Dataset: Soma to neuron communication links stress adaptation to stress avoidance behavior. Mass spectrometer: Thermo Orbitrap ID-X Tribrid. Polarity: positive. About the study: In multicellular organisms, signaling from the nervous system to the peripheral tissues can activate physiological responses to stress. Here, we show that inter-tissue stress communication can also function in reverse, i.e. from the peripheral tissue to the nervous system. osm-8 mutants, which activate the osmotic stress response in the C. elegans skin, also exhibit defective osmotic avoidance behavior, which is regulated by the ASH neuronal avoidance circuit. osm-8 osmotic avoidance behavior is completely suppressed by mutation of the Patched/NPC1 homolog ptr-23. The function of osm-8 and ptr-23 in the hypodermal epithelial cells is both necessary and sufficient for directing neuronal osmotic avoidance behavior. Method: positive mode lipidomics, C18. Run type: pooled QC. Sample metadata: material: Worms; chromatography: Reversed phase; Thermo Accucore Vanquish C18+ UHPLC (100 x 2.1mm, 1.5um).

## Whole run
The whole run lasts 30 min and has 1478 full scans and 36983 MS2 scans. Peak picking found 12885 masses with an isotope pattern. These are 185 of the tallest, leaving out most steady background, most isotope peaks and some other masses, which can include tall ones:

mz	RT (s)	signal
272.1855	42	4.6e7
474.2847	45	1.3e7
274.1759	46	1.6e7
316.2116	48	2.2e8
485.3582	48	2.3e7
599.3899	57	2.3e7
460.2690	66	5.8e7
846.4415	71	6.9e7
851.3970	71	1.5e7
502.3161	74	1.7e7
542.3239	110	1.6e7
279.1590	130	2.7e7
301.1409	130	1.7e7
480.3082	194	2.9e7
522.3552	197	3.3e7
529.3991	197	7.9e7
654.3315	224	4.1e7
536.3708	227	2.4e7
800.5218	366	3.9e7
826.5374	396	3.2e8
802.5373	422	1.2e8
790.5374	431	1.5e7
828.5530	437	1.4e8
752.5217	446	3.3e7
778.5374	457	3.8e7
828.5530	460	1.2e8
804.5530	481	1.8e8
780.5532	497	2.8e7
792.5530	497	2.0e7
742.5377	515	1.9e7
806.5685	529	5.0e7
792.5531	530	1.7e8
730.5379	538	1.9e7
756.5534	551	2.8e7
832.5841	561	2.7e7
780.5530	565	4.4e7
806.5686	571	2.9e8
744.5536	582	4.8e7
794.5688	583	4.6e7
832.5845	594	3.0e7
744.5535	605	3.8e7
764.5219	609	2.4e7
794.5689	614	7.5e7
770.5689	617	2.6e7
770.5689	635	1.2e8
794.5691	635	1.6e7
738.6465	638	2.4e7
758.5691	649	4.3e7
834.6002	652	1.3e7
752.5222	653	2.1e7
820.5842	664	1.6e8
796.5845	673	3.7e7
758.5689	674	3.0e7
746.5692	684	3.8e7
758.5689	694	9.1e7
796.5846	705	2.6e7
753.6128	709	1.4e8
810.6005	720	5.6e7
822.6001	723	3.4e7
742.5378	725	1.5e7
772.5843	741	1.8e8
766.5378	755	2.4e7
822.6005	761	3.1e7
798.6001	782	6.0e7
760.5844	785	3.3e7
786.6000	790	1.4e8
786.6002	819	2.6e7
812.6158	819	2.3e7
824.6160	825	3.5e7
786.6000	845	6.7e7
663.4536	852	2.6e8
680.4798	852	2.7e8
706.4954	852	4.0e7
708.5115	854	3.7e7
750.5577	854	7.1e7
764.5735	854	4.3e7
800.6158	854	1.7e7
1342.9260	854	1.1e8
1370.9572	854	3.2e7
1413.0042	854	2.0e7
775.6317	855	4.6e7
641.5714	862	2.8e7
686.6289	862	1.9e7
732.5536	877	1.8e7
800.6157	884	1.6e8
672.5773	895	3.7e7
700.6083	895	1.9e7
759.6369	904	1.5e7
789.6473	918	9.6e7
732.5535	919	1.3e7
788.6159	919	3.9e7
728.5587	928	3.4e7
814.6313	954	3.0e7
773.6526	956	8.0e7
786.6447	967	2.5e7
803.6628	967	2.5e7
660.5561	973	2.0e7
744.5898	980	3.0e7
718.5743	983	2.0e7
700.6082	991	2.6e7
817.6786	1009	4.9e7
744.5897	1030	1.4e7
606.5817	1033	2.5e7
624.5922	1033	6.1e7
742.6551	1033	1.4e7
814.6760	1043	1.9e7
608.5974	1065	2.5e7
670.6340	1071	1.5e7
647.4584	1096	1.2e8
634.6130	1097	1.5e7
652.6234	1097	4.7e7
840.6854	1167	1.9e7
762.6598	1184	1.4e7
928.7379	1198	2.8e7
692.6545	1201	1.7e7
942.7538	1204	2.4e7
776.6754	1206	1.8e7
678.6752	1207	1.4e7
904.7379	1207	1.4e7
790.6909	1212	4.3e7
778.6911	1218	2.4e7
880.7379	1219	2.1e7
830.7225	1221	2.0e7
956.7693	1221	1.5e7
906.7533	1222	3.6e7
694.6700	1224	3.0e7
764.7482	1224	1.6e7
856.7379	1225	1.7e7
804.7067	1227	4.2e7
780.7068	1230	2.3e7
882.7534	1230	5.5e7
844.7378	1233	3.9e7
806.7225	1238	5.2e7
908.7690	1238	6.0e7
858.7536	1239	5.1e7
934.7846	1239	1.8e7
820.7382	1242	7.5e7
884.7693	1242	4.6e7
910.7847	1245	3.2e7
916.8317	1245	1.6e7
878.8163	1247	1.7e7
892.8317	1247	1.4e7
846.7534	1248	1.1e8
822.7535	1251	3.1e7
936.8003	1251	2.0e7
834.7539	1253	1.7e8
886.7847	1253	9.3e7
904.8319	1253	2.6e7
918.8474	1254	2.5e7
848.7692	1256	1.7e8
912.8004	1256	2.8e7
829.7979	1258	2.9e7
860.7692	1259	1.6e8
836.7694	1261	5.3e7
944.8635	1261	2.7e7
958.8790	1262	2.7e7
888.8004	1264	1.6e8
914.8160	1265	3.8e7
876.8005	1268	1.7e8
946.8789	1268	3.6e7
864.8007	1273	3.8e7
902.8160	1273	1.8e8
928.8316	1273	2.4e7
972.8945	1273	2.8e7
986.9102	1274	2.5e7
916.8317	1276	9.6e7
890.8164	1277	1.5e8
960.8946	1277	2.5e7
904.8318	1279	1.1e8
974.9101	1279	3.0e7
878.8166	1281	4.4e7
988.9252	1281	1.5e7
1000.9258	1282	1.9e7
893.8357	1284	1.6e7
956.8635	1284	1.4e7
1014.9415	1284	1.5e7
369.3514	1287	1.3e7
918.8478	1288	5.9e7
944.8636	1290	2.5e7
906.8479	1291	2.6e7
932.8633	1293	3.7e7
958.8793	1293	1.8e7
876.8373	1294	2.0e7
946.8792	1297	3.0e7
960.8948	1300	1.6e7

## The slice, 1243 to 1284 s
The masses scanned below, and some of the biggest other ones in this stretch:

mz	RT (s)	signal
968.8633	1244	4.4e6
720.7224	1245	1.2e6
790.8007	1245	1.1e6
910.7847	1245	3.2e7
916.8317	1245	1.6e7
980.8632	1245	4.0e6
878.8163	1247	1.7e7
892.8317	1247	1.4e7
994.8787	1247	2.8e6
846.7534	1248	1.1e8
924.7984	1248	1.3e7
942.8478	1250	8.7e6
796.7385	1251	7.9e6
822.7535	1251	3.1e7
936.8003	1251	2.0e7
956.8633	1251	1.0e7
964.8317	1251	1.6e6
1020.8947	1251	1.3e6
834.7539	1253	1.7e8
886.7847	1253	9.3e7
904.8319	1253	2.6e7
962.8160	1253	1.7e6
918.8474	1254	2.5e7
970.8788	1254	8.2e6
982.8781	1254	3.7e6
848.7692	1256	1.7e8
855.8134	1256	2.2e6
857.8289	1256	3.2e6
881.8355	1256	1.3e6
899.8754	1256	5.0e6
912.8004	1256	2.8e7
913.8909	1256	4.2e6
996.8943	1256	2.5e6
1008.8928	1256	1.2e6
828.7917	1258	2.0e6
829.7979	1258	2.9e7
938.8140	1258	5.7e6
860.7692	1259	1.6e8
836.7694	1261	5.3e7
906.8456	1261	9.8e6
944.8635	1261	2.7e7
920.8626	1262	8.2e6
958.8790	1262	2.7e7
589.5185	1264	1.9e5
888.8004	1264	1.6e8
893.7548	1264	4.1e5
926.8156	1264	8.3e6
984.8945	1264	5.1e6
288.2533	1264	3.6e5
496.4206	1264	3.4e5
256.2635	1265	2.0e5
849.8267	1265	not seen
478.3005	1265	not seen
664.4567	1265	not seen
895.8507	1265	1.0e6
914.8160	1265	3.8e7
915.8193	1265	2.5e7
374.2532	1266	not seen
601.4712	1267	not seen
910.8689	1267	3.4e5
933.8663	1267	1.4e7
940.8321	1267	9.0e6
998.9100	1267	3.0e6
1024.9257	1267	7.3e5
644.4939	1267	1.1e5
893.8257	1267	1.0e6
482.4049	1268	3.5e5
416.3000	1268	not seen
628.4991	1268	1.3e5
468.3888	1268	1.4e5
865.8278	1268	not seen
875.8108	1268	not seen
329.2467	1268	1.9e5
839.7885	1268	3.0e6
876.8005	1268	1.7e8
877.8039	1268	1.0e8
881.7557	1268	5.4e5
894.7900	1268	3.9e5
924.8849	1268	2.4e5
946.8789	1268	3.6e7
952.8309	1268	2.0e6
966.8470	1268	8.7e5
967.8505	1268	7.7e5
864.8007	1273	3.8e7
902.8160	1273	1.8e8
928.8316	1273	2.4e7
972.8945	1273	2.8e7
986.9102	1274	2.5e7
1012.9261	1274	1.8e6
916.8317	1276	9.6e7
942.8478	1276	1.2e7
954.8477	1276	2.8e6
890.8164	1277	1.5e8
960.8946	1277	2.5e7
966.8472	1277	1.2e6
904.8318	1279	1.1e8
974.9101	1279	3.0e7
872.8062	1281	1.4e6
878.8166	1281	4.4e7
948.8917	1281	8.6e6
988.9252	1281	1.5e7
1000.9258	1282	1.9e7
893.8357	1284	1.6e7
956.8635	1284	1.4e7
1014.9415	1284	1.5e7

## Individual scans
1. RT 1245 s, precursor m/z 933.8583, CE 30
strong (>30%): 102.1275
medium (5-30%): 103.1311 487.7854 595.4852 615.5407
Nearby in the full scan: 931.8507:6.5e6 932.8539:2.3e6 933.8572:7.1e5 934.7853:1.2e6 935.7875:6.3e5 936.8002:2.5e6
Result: Best ion formula, uncertain: C58H113N2O6+. This ion alone may not settle the call.
Annotated peaks: m/z 102.1275 C6H16N+

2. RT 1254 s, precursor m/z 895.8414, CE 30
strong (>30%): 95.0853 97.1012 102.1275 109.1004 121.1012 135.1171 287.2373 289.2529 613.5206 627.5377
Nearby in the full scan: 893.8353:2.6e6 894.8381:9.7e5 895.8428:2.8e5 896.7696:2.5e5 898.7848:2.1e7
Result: Composition C55H111N2O6+; not identified further. This ion alone may not settle the call.
Annotated peaks: m/z 289.2529 C20H33O+ | m/z 287.2373 C20H31O+ | m/z 135.1171 C10H15+ | m/z 121.1012 C9H13+ | m/z 109.1004 C8H13+ | m/z 102.1275 C6H16N+ | m/z 97.1012 C7H13+ | m/z 95.0853 C7H11+

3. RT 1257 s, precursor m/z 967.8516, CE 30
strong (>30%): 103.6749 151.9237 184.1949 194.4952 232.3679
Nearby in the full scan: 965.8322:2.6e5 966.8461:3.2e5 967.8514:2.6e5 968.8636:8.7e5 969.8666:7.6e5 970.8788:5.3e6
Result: Best ion formula, uncertain: C62H112NO6+. What was isolated is the M+1 isotope of that ion.

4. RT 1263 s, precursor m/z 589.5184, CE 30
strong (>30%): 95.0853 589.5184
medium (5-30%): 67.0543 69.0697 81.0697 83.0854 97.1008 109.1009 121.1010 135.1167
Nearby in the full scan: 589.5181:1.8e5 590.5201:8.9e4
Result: Composition C38H69O4+; not identified further.
Annotated peaks: m/z 589.5184 C38H69O4+ (precursor) | m/z 135.1167 C10H15+ | m/z 121.1010 C9H13+ | m/z 109.1009 C8H13+ | m/z 97.1008 C7H13+ | m/z 95.0853 C7H11+ | m/z 83.0854 C6H11+ | m/z 81.0697 C6H9+ | m/z 69.0697 C5H9+ | m/z 67.0543 C5H7+

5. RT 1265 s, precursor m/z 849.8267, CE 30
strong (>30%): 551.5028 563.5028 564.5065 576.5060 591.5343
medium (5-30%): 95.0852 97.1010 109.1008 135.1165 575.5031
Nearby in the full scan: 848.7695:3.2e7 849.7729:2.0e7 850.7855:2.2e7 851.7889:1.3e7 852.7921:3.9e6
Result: Small ions: 135.1165 C10H15+, 109.1008 C8H13+, 97.1010 C7H13+, 95.0852 C7H11+. No formula scored well. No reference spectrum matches.

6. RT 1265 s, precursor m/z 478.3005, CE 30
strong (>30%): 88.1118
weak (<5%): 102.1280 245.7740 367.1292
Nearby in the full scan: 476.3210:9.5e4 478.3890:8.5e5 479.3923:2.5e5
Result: Small ions: 88.1118 C5H14N+. Formula candidates: C23H44NO9+, score 0.44. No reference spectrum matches.

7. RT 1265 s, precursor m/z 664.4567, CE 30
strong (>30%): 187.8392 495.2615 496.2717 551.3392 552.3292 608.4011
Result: Composition C42H64O4P+; not identified further. What was isolated is the M+1 isotope of that ion.

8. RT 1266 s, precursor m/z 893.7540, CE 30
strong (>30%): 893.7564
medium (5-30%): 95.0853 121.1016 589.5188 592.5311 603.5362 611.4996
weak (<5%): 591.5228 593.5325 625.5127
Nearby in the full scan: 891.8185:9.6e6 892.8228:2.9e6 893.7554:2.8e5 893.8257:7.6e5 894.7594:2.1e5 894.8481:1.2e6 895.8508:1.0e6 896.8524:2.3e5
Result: Best ion formula, uncertain: C56H102NaO6+. The spectrum may be mixed.

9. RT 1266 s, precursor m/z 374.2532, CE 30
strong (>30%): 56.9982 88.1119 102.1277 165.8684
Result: Best ion formula, uncertain: C19H36NO6+. This scan alone may not settle the call.
Annotated peaks: m/z 102.1277 C6H16N+ | m/z 88.1119 C5H14N+

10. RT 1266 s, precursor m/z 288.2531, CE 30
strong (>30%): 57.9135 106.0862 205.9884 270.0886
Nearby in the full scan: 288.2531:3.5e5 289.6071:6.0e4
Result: C16H34NO3+; most likely C16H33NO3 as [M+H]+. No structure assigned. Some main peaks are unassigned, so the spectrum may be mixed.

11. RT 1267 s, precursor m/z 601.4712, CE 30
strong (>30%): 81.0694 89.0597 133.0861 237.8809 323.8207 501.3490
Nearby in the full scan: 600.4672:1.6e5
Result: [M+NH4]+ of C30H62O10; a weak lead is Polidocanol, CCCCCCCCCCCCOCCOCCOCCOCCOCCOCCOCCOCCOCCO or something close to it. What was isolated is the M+1 isotope of that ion.

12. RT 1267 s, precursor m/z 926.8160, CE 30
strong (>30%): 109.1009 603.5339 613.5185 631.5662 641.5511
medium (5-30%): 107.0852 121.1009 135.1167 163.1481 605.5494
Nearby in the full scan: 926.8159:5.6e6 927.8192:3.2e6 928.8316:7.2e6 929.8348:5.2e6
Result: Level 3: TG 56:5 | C59H104O6 | [M+NH4]+. Sum composition; the individual chains are not resolved.
Annotated peaks: m/z 631.5662 C41H75O4+ | m/z 613.5185 C40H69O4+ | m/z 605.5494 C39H73O4+ | m/z 603.5339 C39H71O4+ | m/z 163.1481 C12H19+ | m/z 135.1167 C10H15+ | m/z 121.1009 C9H13+ | m/z 109.1009 C8H13+ | m/z 107.0852 C8H11+

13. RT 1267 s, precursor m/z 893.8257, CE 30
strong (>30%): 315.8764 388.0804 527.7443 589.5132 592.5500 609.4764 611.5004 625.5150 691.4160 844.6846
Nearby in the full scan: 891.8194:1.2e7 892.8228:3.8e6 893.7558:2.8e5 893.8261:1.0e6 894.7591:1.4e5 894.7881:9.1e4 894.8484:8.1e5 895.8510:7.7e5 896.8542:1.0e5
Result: Composition C55H109N2O6+; not identified further. This ion alone may not settle the call.

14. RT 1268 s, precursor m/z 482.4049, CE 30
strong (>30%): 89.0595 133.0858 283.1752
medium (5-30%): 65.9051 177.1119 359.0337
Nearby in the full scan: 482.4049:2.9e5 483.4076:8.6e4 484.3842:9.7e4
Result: C25H56NO7+; most likely C25H52O7 as [M+NH4]+. No structure assigned. Class: Organooxygen compounds.
Chance of each structure for C25H52O7 [M+NH4]+: CCCCCCCCCCCCCOCCOCCOCCOCCOCCOCCO, p=28% | CCCCCCCCCCCC(C)OCCOCCOCCOCCOCCOCCO (in silico), p=6% | not listed, p=66%
Annotated peaks: m/z 283.1752 C12H27O7+

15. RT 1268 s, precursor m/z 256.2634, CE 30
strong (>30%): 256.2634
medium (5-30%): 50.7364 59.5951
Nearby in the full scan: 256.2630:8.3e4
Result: Best ion formula, uncertain: C16H34NO+. Possibly formed in the source.

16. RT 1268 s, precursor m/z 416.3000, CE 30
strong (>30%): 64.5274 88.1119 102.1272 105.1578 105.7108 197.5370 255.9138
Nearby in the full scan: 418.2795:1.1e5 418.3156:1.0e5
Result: Best ion formula, uncertain: C22H42NO6+. This scan alone may not settle the call. Some main peaks are unassigned, so the spectrum may be mixed.

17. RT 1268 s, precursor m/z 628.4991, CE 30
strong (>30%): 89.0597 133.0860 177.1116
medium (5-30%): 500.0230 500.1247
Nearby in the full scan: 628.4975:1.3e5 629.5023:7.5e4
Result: C32H70NO10+; most likely C32H66O10 as [M+NH4]+. No structure assigned.
Chance of each structure for C32H66O10 [M+NH4]+: CCCCCCCCCCCCCCOCCOCCOCCOCCOCCOCCOCCOCCOCCO, p=28% | CCCCCCCCOCCOCCOCCOCCOCCOCCOCCOCCOCCOCCCCCC, p=5% | CCCCCCCOCCOCCOCCOCCOCCOCCOCCOCCOCCOCCCCCCC, p=5% | not listed, p=62%
Annotated peaks: m/z 177.1116 C8H17O4+ | m/z 133.0860 C6H13O3+ | m/z 89.0597 C4H9O2+

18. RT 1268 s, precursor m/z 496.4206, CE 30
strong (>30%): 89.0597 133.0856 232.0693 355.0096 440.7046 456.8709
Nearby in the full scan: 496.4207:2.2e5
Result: Best ion formula, uncertain: C26H58NO7+. This scan alone may not settle the call. Some main peaks are unassigned, so the spectrum may be mixed.

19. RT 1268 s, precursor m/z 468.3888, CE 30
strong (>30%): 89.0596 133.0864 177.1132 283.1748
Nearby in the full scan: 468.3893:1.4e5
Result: C24H54NO7+; most likely C24H50O7 as [M+NH4]+. No structure assigned.
Chance of each structure for C24H50O7 [M+NH4]+: Hexaethylene glycol monododecyl ether, CCCCCCCCCCCCOCCOCCOCCOCCOCCOCCO, p=15% | CCCCCCCCCCC(C)OCCOCCOCCOCCOCCOCCO (in silico), p=5% | CCCCCCCC(CCCC)OCCOCCOCCOCCOCCOCCO, p=4% | not listed, p=76%
Annotated peaks: m/z 283.1748 C12H27O7+

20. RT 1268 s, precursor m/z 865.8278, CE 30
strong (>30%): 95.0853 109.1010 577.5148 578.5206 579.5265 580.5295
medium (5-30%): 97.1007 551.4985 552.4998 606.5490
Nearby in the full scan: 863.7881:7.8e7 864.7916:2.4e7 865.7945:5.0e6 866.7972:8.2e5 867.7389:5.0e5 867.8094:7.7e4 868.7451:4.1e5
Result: Small ions: 109.1010 C8H13+, 97.1007 C7H13+, 95.0853 C7H11+. No formula scored well. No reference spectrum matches.

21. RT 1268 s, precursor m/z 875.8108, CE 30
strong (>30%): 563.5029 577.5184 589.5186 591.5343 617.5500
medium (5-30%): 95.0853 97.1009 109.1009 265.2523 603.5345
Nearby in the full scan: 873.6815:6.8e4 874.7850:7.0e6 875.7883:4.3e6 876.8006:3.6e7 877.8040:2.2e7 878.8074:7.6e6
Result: Small ions: 109.1009 C8H13+, 97.1009 C7H13+, 95.0853 C7H11+. No formula scored well. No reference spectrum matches.

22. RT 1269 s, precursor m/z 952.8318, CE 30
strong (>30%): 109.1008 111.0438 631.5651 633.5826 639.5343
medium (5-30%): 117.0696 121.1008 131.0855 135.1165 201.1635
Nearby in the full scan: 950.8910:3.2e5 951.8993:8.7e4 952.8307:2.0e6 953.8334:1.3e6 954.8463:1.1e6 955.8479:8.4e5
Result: Composition C61H110NO6+; not identified further.
Annotated peaks: m/z 639.5343 C42H71O4+ | m/z 633.5826 C44H75NO+• | m/z 631.5651 C41H75O4+ | m/z 201.1635 C15H21+ | m/z 135.1165 C10H15+ | m/z 131.0855 C10H11+ | m/z 121.1008 C9H13+ | m/z 117.0696 C9H9+ | m/z 111.0438 C6H7O2+ | m/z 109.1008 C8H13+

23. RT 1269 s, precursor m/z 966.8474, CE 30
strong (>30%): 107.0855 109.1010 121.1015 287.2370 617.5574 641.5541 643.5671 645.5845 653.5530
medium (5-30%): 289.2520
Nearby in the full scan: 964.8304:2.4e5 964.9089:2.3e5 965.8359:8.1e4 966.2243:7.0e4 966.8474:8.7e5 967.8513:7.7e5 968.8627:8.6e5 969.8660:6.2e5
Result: Composition C62H112NO6+; not identified further.
Annotated peaks: m/z 645.5845 C45H75NO+• | m/z 289.2520 C20H33O+ | m/z 287.2370 C20H31O+ | m/z 121.1015 C9H13+ | m/z 109.1010 C8H13+ | m/z 107.0855 C8H11+

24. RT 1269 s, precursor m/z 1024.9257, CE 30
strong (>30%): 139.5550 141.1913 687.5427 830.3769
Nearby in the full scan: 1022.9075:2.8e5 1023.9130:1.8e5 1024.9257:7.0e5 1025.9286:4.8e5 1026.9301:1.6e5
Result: Best ion formula, uncertain: C66H122NO6+. This scan alone may not settle the call. Some main peaks are unassigned, so the spectrum may be mixed.

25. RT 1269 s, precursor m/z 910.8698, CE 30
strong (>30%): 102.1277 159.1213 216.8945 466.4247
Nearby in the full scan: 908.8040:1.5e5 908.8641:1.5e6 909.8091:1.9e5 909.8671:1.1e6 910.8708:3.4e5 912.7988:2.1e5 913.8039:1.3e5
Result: Composition C57H114NO6+; not identified further. What was isolated is the M+2 isotope of that ion.

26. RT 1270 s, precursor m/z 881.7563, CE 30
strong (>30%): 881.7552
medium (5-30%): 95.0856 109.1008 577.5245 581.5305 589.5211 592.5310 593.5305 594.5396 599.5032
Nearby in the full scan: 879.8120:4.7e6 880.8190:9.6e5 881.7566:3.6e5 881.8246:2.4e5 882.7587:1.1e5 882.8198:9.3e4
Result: Composition C55H102NaO6+; not identified further. This ion alone may not settle the call.

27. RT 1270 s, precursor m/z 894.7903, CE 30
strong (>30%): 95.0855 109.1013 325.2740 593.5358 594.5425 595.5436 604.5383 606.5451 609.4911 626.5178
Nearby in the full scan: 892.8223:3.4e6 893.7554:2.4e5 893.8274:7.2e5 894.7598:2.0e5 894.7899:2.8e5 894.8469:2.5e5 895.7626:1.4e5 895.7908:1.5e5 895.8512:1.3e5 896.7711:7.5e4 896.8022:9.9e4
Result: Best ion formula, uncertain: C58H104NO5+. The spectrum may be mixed.
Annotated peaks: m/z 606.5451 C38H72NO4+ | m/z 325.2740 C20H37O3+ | m/z 109.1013 C8H13+ | m/z 95.0855 C7H11+

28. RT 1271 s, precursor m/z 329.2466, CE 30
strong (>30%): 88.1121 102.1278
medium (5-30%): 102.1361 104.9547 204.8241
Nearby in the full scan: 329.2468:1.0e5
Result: Small ions: 102.1278 C6H16N+, 88.1121 C5H14N+. Formula candidates: C17H34ClN4+, score 0.12. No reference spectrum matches.

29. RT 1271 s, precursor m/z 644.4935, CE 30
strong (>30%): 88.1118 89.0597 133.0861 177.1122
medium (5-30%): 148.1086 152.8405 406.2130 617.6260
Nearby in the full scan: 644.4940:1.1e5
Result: Composition C32H70NO11+; not identified further.
Annotated peaks: m/z 177.1122 C8H17O4+ | m/z 133.0861 C6H13O3+ | m/z 89.0597 C4H9O2+

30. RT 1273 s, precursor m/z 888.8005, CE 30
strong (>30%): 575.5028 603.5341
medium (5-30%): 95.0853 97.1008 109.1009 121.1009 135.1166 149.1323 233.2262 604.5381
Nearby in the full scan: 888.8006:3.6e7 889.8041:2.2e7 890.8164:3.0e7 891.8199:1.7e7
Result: Level 3: TG 53:3 | C56H102O6 | [M+NH4]+. Sum composition; the individual chains are not resolved.
Annotated peaks: m/z 603.5341 C39H71O4+ | m/z 575.5028 C37H67O4+ | m/z 233.2262 C17H29+ | m/z 149.1323 C11H17+ | m/z 135.1166 C10H15+ | m/z 121.1009 C9H13+ | m/z 109.1009 C8H13+ | m/z 97.1008 C7H13+ | m/z 95.0853 C7H11+

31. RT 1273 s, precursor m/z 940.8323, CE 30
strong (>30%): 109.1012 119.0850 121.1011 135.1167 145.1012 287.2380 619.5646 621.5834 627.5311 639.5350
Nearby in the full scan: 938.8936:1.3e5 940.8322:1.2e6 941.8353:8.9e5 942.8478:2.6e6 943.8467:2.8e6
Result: Composition C60H110NO6+; not identified further. Class: Glycerolipids.
Annotated peaks: m/z 639.5350 C42H71O4+ | m/z 621.5834 C43H75NO+• | m/z 619.5646 C40H75O4+ | m/z 145.1012 C11H13+ | m/z 135.1167 C10H15+ | m/z 121.1011 C9H13+ | m/z 119.0850 C9H11+ | m/z 109.1012 C8H13+

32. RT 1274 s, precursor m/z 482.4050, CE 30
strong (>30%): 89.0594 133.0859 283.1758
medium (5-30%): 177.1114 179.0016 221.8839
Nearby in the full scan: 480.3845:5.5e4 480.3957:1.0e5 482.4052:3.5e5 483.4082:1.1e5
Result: C25H56NO7+; most likely C25H52O7 as [M+NH4]+. No structure assigned.
Chance of each structure for C25H52O7 [M+NH4]+: CCCCCCCCCCCCCOCCOCCOCCOCCOCCOCCO, p=28% | CCCCCCCCCCCC(C)OCCOCCOCCOCCOCCOCCO (in silico), p=6% | not listed, p=66%

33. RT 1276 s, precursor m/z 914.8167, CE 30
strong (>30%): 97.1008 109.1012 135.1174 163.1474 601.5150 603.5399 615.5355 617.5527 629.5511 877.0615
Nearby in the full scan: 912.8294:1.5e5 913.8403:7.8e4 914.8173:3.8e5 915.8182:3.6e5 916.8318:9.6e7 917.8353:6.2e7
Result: Level 3: TG 55:4 | C58H104O6 | [M+NH4]+. Only the total of carbons and double bonds is known.
Annotated peaks: m/z 163.1474 C12H19+ | m/z 135.1174 C10H15+ | m/z 109.1012 C8H13+ | m/z 97.1008 C7H13+

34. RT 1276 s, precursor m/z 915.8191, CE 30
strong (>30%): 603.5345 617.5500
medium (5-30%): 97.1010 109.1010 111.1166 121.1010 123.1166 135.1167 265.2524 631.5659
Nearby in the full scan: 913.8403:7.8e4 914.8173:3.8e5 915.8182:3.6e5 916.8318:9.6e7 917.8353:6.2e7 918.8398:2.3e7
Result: Best ion formula, uncertain: C58H108NO6+.

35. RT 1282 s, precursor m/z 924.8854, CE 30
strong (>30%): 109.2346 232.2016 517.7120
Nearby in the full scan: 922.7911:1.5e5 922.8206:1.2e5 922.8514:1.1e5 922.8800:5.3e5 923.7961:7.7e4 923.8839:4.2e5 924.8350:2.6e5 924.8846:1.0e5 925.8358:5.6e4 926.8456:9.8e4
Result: Best ion formula, uncertain: C58H116NO6+. What was isolated is the M+2 isotope of that ion. The spectrum may be mixed.

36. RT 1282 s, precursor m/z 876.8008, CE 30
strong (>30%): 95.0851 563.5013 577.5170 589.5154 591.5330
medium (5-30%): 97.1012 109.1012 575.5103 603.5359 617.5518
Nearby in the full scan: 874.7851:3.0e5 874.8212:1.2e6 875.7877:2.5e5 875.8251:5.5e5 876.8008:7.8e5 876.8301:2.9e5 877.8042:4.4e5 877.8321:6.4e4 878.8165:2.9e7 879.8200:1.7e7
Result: Composition C55H106NO6+; not identified further.
Annotated peaks: m/z 591.5330 C38H71O4+ | m/z 577.5170 C37H69O4+ | m/z 563.5013 C36H67O4+ | m/z 109.1012 C8H13+ | m/z 97.1012 C7H13+ | m/z 95.0851 C7H11+

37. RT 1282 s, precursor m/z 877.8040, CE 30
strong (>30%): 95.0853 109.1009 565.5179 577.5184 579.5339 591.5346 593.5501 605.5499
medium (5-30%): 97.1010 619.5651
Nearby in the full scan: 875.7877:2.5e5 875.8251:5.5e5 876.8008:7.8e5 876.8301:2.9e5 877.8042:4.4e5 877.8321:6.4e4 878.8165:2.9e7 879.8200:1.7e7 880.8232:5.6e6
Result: Best ion formula, uncertain: C55H106NO6+.

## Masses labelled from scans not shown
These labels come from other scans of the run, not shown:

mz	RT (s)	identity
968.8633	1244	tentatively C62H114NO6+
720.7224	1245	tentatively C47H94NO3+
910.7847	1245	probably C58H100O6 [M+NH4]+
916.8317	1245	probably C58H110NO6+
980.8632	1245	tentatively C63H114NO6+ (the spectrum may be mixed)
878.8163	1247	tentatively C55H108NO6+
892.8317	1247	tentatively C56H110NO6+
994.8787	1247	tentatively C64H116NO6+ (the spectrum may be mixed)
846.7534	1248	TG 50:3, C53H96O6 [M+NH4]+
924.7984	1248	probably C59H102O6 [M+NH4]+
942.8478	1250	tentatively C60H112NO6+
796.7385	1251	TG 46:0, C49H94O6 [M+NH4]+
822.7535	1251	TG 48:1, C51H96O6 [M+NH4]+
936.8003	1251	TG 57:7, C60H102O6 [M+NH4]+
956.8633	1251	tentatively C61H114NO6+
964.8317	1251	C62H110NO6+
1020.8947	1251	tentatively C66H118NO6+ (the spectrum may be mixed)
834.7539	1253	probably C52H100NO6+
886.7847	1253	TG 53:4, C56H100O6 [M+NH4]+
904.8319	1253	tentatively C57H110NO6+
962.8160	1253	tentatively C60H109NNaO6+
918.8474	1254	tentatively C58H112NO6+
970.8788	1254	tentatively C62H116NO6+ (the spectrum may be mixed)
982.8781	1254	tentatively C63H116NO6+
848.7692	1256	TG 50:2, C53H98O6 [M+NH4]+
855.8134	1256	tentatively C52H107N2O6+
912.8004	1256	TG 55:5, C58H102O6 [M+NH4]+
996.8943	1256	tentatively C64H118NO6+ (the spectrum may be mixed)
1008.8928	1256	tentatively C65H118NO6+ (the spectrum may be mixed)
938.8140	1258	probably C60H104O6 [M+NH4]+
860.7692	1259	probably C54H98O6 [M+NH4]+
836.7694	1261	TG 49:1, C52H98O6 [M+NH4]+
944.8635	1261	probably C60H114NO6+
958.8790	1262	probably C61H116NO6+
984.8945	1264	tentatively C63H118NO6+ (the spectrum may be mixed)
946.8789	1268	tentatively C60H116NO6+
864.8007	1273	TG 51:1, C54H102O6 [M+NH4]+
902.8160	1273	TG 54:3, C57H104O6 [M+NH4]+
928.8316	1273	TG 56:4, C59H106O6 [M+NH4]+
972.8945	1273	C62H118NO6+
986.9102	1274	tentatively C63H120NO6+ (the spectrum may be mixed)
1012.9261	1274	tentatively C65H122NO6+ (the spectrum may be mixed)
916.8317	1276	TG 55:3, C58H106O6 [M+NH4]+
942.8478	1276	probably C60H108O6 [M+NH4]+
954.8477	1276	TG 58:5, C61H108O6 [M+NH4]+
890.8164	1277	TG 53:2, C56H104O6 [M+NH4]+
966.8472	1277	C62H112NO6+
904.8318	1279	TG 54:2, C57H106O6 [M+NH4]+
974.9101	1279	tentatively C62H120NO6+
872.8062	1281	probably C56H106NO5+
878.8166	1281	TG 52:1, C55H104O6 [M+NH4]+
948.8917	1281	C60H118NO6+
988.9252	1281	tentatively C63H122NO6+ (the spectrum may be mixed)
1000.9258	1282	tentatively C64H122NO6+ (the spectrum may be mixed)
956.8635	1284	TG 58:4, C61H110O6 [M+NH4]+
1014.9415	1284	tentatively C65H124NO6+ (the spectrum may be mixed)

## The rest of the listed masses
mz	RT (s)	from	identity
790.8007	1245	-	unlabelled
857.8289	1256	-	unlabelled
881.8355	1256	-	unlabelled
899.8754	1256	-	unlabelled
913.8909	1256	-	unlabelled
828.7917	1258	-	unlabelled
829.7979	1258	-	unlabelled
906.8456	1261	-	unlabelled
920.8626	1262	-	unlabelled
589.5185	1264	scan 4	C38H69O4+
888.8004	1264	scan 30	TG 53:3, C56H102O6 [M+NH4]+
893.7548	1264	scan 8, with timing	probably [M+Na]+ of the molecule that gives 888.8004 (TG 53:3)
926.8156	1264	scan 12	TG 56:5, C59H104O6 [M+NH4]+
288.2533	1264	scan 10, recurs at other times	probably C16H33NO3 [M+H]+ (the spectrum may be mixed) (perhaps background, or a peak's tail)
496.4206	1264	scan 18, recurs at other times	tentatively C26H58NO7+ (the spectrum may be mixed) (perhaps background, or a peak's tail)
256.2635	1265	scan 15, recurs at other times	tentatively C16H34NO+ (perhaps background, or a peak's tail)
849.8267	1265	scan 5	unlabelled
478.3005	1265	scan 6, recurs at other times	unlabelled (perhaps background, or a peak's tail)
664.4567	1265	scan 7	perhaps an isotope peak of C42H64O4P+ (not in the survey scan, so doubtful)
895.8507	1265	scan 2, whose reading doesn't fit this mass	unlabelled
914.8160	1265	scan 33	TG 55:4, C58H104O6 [M+NH4]+
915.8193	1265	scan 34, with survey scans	probably an isotope peak of 914.8160
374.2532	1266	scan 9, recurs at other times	tentatively C19H36NO6+ (not in the survey scan, so doubtful) (perhaps background, or a peak's tail)
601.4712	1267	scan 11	perhaps an isotope peak of C30H66NO10+ (not in the survey scan, so doubtful)
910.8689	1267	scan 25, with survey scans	probably an isotope peak of 909.8668
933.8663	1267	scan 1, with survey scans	probably an isotope peak of 932.8629, and not the ion that its scan alone suggests
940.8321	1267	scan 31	C60H110NO6+
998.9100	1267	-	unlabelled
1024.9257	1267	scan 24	tentatively C66H122NO6+ (the spectrum may be mixed)
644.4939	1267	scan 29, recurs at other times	C32H70NO11+ (perhaps background, or a peak's tail)
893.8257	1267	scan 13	probably C55H109N2O6+
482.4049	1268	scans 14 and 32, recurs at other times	probably C25H52O7 [M+NH4]+ (perhaps background, or a peak's tail)
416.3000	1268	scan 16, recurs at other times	tentatively C22H42NO6+ (the spectrum may be mixed) (not in the survey scan, so doubtful) (perhaps background, or a peak's tail)
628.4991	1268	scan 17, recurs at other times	probably C32H66O10 [M+NH4]+ (perhaps background, or a peak's tail)
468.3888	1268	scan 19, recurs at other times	probably C24H50O7 [M+NH4]+ (perhaps background, or a peak's tail)
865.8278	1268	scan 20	unlabelled
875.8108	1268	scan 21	unlabelled
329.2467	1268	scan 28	unlabelled
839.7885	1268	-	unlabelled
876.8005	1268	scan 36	C55H106NO6+
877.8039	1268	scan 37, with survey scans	probably an isotope peak of 876.8005
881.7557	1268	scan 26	probably C55H102NaO6+
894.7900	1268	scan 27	tentatively C58H104NO5+ (the spectrum may be mixed)
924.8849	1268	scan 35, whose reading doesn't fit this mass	unlabelled
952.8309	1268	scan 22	C61H110NO6+
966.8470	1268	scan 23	C62H112NO6+
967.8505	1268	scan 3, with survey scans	probably an isotope peak of 966.8470
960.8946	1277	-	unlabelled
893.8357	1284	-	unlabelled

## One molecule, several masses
- At 1264 s, 2 masses probably come from one molecule, TG 53:3 (C56H102O6): 888.8004 [M+NH4]+ and 893.7548 [M+Na]+.